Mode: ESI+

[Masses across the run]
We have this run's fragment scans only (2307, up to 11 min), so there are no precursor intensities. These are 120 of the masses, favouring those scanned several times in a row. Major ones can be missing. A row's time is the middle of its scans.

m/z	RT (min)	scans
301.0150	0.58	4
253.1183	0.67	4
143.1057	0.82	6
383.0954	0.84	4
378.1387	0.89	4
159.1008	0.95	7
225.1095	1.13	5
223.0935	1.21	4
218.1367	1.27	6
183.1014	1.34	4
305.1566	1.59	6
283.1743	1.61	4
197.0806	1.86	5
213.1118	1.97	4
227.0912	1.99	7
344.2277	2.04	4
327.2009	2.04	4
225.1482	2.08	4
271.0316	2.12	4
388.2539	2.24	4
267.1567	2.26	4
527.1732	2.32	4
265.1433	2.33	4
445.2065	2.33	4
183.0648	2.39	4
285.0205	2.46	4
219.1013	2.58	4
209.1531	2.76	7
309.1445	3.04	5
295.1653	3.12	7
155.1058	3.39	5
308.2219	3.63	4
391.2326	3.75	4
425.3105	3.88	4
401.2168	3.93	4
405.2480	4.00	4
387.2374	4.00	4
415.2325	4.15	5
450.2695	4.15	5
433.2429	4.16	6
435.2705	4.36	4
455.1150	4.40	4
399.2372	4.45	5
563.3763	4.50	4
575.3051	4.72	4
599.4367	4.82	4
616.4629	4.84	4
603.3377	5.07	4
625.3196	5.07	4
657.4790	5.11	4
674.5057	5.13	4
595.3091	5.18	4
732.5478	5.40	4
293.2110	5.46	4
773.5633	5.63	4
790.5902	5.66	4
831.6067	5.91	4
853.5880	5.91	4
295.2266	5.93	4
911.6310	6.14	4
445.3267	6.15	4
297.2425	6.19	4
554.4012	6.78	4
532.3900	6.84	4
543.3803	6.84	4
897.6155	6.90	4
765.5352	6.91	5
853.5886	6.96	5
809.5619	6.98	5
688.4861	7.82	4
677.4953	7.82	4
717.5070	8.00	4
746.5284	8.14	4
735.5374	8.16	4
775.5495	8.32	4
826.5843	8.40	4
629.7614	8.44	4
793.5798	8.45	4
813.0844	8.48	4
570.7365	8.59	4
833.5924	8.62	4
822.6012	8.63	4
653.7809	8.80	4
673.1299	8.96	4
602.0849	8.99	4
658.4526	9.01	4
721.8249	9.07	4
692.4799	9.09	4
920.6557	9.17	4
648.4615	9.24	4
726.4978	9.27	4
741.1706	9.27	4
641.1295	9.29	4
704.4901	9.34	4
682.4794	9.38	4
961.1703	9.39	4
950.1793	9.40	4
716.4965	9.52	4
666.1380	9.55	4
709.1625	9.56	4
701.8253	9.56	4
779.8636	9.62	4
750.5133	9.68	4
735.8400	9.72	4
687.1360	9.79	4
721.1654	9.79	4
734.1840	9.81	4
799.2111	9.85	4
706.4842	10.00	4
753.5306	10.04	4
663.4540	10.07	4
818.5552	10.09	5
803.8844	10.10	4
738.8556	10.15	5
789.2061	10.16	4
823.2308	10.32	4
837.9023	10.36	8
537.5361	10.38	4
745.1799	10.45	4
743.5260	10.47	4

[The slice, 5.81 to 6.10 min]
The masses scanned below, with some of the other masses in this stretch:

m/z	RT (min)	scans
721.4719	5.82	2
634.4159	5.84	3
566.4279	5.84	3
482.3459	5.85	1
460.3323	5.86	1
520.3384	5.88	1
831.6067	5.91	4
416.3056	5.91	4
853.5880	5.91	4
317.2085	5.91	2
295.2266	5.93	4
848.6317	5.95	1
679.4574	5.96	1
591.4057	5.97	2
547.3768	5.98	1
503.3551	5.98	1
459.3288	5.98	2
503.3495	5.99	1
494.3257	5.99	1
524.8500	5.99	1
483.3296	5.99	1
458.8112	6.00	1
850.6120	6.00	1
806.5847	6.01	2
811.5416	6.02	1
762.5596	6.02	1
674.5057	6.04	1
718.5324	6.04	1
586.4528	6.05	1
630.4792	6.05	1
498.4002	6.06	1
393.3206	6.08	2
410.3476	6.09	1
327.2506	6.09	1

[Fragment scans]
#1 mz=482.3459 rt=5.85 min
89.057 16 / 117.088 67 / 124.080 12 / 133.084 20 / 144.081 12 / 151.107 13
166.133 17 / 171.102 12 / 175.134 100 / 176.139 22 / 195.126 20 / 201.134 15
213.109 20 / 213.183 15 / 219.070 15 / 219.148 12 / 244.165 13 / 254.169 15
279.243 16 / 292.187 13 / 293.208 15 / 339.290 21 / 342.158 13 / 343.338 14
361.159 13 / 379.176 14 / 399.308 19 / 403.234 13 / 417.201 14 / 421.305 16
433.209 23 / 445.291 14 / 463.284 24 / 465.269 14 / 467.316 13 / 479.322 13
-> Fragments with one fitting formula: 166.133 C9H16N3+, 151.107 C5H15N2O3+, 144.081 C10H10N+.

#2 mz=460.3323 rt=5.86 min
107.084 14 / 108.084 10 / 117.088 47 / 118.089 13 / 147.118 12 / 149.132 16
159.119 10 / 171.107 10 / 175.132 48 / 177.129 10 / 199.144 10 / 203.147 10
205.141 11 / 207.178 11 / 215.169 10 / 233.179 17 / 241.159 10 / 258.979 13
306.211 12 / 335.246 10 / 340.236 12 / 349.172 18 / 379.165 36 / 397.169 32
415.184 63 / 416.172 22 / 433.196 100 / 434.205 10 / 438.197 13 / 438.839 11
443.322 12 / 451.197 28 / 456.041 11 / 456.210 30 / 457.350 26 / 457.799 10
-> Fragments with one fitting formula: 149.132 C11H17+.

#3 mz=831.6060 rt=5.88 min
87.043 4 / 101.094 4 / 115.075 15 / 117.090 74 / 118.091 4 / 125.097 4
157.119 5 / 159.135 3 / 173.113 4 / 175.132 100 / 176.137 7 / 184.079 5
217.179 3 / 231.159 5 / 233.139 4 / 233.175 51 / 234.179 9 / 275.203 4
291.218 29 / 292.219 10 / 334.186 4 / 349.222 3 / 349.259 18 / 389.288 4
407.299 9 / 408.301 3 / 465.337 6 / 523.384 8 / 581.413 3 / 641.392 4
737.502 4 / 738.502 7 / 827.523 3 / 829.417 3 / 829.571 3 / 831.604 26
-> [M+H]+ of C42H86O15, probably CC(O)COC(C)COC(C)COC(C)COC(C)COC(C)COC(C)COC(C)COC(C)COC(C)COC(C)COC(C)COC(C)COC(C)CO. Confidence 0.74. Class: Organooxygen compounds.
Assigned peaks: 831.604: C42H87O15+ precursor; 523.384: C27H55O9+; 407.299: C21H43O7+; 349.259: C18H37O6+; 233.175: C12H25O4+; 231.159: C12H23O4+; 175.132: C9H19O3+; 117.090: C6H13O2+; 115.075: C6H11O2+
Structure candidates for C42H86O15 [M+H]+, most likely first: 0.74 CC(O)COC(C)COC(C)COC(C)COC(C)COC(C)COC(C)COC(C)COC(C)COC(C)COC(C)COC(C)COC(C)COC(C)CO; 0.26 none of these

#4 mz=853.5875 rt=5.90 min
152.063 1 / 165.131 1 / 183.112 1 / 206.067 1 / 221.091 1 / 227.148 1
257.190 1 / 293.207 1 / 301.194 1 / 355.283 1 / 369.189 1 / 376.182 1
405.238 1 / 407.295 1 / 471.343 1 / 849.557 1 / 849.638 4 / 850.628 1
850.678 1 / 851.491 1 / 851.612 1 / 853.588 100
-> Appears at about the same time as scan 3, and the two masses fit one molecule, C42H86O15, as [M+H]+ there and [M+Na]+ here. That would make the ion C42H86NaO15+.

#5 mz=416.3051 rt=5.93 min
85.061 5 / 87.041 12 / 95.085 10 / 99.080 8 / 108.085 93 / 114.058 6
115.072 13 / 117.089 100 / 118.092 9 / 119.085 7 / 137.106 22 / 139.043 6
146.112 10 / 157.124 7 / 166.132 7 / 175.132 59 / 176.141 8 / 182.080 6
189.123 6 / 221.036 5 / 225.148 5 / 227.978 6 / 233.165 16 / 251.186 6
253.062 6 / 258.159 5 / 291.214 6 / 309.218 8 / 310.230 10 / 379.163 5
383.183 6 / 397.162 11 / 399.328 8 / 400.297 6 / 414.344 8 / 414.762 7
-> Fragments with one fitting formula: 119.085 C9H11+, 95.085 C7H11+.

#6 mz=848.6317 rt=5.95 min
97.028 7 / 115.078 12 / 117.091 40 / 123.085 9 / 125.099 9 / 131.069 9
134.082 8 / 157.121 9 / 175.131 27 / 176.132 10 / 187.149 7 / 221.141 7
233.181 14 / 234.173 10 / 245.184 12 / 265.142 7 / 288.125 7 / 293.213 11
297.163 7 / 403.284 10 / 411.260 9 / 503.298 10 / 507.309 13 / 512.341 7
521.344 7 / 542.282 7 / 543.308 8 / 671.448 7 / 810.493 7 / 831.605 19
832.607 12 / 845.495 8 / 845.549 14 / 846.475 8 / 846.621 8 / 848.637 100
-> Elutes with scan 3, and the two masses fit one molecule, C42H86O15, as [M+H]+ there and [M+NH4]+ here. Going by this scan only: Precursor loses NH3 to 831.605. Fragments with one fitting formula: 117.091 C6H13O2+, 97.028 C5H5O2+.

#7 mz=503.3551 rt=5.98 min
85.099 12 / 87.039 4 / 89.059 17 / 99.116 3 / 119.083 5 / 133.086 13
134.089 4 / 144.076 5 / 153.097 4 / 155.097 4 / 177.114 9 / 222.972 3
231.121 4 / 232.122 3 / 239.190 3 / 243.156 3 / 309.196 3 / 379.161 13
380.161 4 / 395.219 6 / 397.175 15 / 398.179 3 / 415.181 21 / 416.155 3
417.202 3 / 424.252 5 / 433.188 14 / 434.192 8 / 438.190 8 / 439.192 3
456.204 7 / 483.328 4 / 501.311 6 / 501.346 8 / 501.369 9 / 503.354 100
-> Fragments with one fitting formula: 144.076 C5H10N3O2+, 133.086 C6H13O3+, 99.116 C7H15+. Often a marker: 133.086 (polyethylene glycol unit); isomers are possible.

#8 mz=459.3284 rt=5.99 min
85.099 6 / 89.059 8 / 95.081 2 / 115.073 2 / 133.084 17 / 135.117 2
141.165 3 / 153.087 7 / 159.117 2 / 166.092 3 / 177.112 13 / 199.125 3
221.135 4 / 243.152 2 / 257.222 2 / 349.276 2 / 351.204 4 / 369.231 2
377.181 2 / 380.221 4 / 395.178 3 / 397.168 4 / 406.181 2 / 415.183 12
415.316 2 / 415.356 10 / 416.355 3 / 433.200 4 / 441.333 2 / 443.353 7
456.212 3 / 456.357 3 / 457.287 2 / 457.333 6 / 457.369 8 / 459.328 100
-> Best ion formula, uncertain: C23H48NaO7+. Another ion of the same compound would help confirm this.

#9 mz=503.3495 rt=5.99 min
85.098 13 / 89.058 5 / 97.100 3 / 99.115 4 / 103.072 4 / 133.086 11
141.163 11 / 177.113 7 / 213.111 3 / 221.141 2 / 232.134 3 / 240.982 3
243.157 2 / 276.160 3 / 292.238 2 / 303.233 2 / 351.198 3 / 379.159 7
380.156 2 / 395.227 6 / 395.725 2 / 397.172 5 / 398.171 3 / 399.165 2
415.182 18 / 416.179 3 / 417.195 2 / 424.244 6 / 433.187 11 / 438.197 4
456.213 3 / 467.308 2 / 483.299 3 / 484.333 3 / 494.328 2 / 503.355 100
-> Fragments with one fitting formula: 141.163 C10H21+, 133.086 C6H13O3+. Often a marker: 133.086 (polyethylene glycol unit); isomers are possible.

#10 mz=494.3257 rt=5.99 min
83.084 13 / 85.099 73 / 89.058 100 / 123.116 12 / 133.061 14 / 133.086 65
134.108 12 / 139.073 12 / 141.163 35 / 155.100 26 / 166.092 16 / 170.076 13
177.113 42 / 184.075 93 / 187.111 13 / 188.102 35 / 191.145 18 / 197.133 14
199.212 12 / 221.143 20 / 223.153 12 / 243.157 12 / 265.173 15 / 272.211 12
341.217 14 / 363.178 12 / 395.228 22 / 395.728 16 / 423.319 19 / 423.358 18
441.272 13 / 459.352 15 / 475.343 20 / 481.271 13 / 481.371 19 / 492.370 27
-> Fragments with one fitting formula: 141.163 C10H21+, 133.086 C6H13O3+, 123.116 C9H15+. Often a marker: 133.086 (polyethylene glycol unit); isomers are possible.

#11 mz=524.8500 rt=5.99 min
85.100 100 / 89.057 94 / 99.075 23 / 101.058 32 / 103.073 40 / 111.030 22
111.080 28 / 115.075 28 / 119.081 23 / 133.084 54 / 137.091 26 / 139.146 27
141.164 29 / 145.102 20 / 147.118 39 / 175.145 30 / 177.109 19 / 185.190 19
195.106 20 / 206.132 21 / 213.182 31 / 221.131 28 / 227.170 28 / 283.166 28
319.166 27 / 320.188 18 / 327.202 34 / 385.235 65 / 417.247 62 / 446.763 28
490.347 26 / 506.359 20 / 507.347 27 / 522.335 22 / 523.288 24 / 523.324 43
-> Fragments with one fitting formula: 141.164 C10H21+, 119.081 C4H11N2O2+, 115.075 C6H11O2+, 111.080 C7H11O+.

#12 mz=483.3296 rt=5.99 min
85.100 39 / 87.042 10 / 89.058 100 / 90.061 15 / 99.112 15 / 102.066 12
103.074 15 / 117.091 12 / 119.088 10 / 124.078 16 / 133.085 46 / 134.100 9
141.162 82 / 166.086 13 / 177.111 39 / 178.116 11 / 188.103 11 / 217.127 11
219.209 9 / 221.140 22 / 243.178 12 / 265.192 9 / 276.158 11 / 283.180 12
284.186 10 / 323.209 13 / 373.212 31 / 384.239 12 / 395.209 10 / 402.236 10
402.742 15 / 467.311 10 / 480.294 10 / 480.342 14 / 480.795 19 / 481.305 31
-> Fragments with one fitting formula: 166.086 C9H12NO2+, 117.091 C6H13O2+.

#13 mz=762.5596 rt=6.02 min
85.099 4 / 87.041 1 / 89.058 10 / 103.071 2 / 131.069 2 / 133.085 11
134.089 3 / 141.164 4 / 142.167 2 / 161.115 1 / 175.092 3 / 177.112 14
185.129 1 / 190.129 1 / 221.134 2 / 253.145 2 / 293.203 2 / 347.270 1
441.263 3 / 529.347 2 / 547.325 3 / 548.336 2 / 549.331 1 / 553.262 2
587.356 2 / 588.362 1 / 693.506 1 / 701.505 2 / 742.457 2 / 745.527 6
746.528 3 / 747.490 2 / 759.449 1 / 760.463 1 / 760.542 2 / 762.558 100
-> Best ion formula, uncertain: C37H80NO14+. A better scan would help confirm this.

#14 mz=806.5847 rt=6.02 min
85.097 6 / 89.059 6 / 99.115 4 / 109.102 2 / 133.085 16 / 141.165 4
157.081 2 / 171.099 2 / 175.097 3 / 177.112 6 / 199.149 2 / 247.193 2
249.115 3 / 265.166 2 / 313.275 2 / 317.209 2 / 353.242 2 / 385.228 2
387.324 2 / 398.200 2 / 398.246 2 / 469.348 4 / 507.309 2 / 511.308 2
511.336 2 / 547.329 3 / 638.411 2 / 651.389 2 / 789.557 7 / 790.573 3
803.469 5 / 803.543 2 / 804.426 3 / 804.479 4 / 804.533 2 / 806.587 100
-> Precursor loses NH3 to 789.557. Fragments with one fitting formula: 89.059 C4H9O2+. Often a marker: 89.059 (polyethylene glycol unit); isomers are possible.

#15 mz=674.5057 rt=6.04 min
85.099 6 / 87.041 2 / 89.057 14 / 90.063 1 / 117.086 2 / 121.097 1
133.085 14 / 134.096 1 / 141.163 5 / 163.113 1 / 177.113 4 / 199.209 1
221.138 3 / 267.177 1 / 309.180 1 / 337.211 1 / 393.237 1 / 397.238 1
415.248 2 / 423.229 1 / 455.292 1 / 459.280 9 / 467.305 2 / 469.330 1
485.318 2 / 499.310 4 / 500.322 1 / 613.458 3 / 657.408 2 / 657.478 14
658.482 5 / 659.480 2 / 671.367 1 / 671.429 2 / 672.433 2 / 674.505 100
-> Best ion formula, uncertain: C33H72NO12+.

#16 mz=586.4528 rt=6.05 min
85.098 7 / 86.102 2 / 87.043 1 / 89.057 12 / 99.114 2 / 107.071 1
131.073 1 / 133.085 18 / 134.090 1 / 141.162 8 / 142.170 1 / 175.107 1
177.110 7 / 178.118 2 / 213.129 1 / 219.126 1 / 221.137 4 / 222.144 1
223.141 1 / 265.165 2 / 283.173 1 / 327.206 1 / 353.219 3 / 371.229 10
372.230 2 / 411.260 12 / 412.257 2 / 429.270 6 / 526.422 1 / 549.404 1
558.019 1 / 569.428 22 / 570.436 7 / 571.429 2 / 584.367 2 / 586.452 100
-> The ion is C29H64NO10+. A better scan would help confirm this.

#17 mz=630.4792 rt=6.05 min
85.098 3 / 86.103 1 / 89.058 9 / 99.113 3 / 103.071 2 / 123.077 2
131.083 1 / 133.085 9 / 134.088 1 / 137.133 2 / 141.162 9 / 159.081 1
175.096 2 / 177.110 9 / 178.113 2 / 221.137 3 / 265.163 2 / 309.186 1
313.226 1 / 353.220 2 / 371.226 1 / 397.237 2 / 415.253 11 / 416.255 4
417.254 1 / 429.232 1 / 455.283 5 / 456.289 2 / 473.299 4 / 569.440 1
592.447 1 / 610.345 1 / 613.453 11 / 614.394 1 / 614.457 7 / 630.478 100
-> C31H68NO11+; most likely C31H64O11 as [M+NH4]+. No structure assigned.

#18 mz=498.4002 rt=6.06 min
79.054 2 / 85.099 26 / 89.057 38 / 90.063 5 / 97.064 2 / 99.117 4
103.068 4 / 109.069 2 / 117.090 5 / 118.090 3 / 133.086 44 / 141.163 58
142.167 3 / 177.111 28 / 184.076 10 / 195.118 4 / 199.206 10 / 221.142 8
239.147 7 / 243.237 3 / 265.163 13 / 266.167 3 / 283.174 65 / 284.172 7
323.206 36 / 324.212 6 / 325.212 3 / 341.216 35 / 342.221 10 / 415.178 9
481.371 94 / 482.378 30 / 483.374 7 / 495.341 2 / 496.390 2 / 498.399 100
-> Tentatively CCCCCCCCCCOCC(C)OCCOCCOCCOCCOCCOCCO or a related isomer (C25H52O8, [M+NH4]+). Confidence 0.53. Class: Organooxygen compounds.
Assigned peaks: 498.399: C25H56NO8+ precursor; 481.371: C25H53O8+ (NH3 lost); 341.216: C15H33O8+ (C10H23N lost); 283.174: C12H27O7+; 265.163: C12H25O6+; 177.111: C8H17O4+; 141.163: C10H21+; 133.086: C6H13O3+; 117.090: C6H13O2+

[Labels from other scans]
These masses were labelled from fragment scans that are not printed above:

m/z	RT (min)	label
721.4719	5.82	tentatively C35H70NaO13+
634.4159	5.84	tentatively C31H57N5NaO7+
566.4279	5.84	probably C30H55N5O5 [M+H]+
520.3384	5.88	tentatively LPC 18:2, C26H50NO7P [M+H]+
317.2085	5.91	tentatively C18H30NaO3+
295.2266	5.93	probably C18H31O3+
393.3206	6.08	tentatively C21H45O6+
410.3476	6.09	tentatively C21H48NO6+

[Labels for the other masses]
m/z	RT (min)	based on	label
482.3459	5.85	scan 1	no label
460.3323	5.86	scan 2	no label
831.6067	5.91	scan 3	likely CC(O)COC(C)COC(C)COC(C)COC(C)COC(C)COC(C)COC(C)COC(C)COC(C)COC(C)COC(C)COC(C)COC(C)CO, C42H86O15 [M+H]+, usually a lab contaminant
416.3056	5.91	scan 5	no label
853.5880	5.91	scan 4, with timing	probably [M+Na]+ of the molecule that gives 831.6067 (C42H86O15), usually a lab contaminant
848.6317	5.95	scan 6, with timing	probably [M+NH4]+ of the molecule that gives 831.6067 (C42H86O15), usually a lab contaminant
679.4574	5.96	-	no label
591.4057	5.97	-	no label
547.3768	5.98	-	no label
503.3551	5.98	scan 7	no label
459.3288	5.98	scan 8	tentatively C23H48NaO7+
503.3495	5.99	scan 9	no label
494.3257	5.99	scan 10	no label
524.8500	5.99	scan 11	no label
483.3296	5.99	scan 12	no label
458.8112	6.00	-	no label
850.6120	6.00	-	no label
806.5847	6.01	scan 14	no label
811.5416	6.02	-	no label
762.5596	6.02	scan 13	tentatively C37H80NO14+
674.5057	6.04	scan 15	tentatively C33H72NO12+
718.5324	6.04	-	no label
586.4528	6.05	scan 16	probably C29H64NO10+
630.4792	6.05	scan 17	probably C31H64O11 [M+NH4]+
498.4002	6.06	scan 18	tentatively CCCCCCCCCCOCC(C)OCCOCCOCCOCCOCCOCCO or an isomer, C25H52O8 [M+NH4]+, usually a lab contaminant
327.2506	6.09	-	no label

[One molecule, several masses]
- At 5.91 min, 3 masses probably come from one molecule, likely CC(O)COC(C)COC(C)COC(C)COC(C)COC(C)COC(C)COC(C)COC(C)COC(C)COC(C)COC(C)COC(C)COC(C)CO (C42H86O15), usually a lab contaminant: 831.6067 [M+H]+, 853.5880 [M+Na]+ and 848.6317 [M+NH4]+.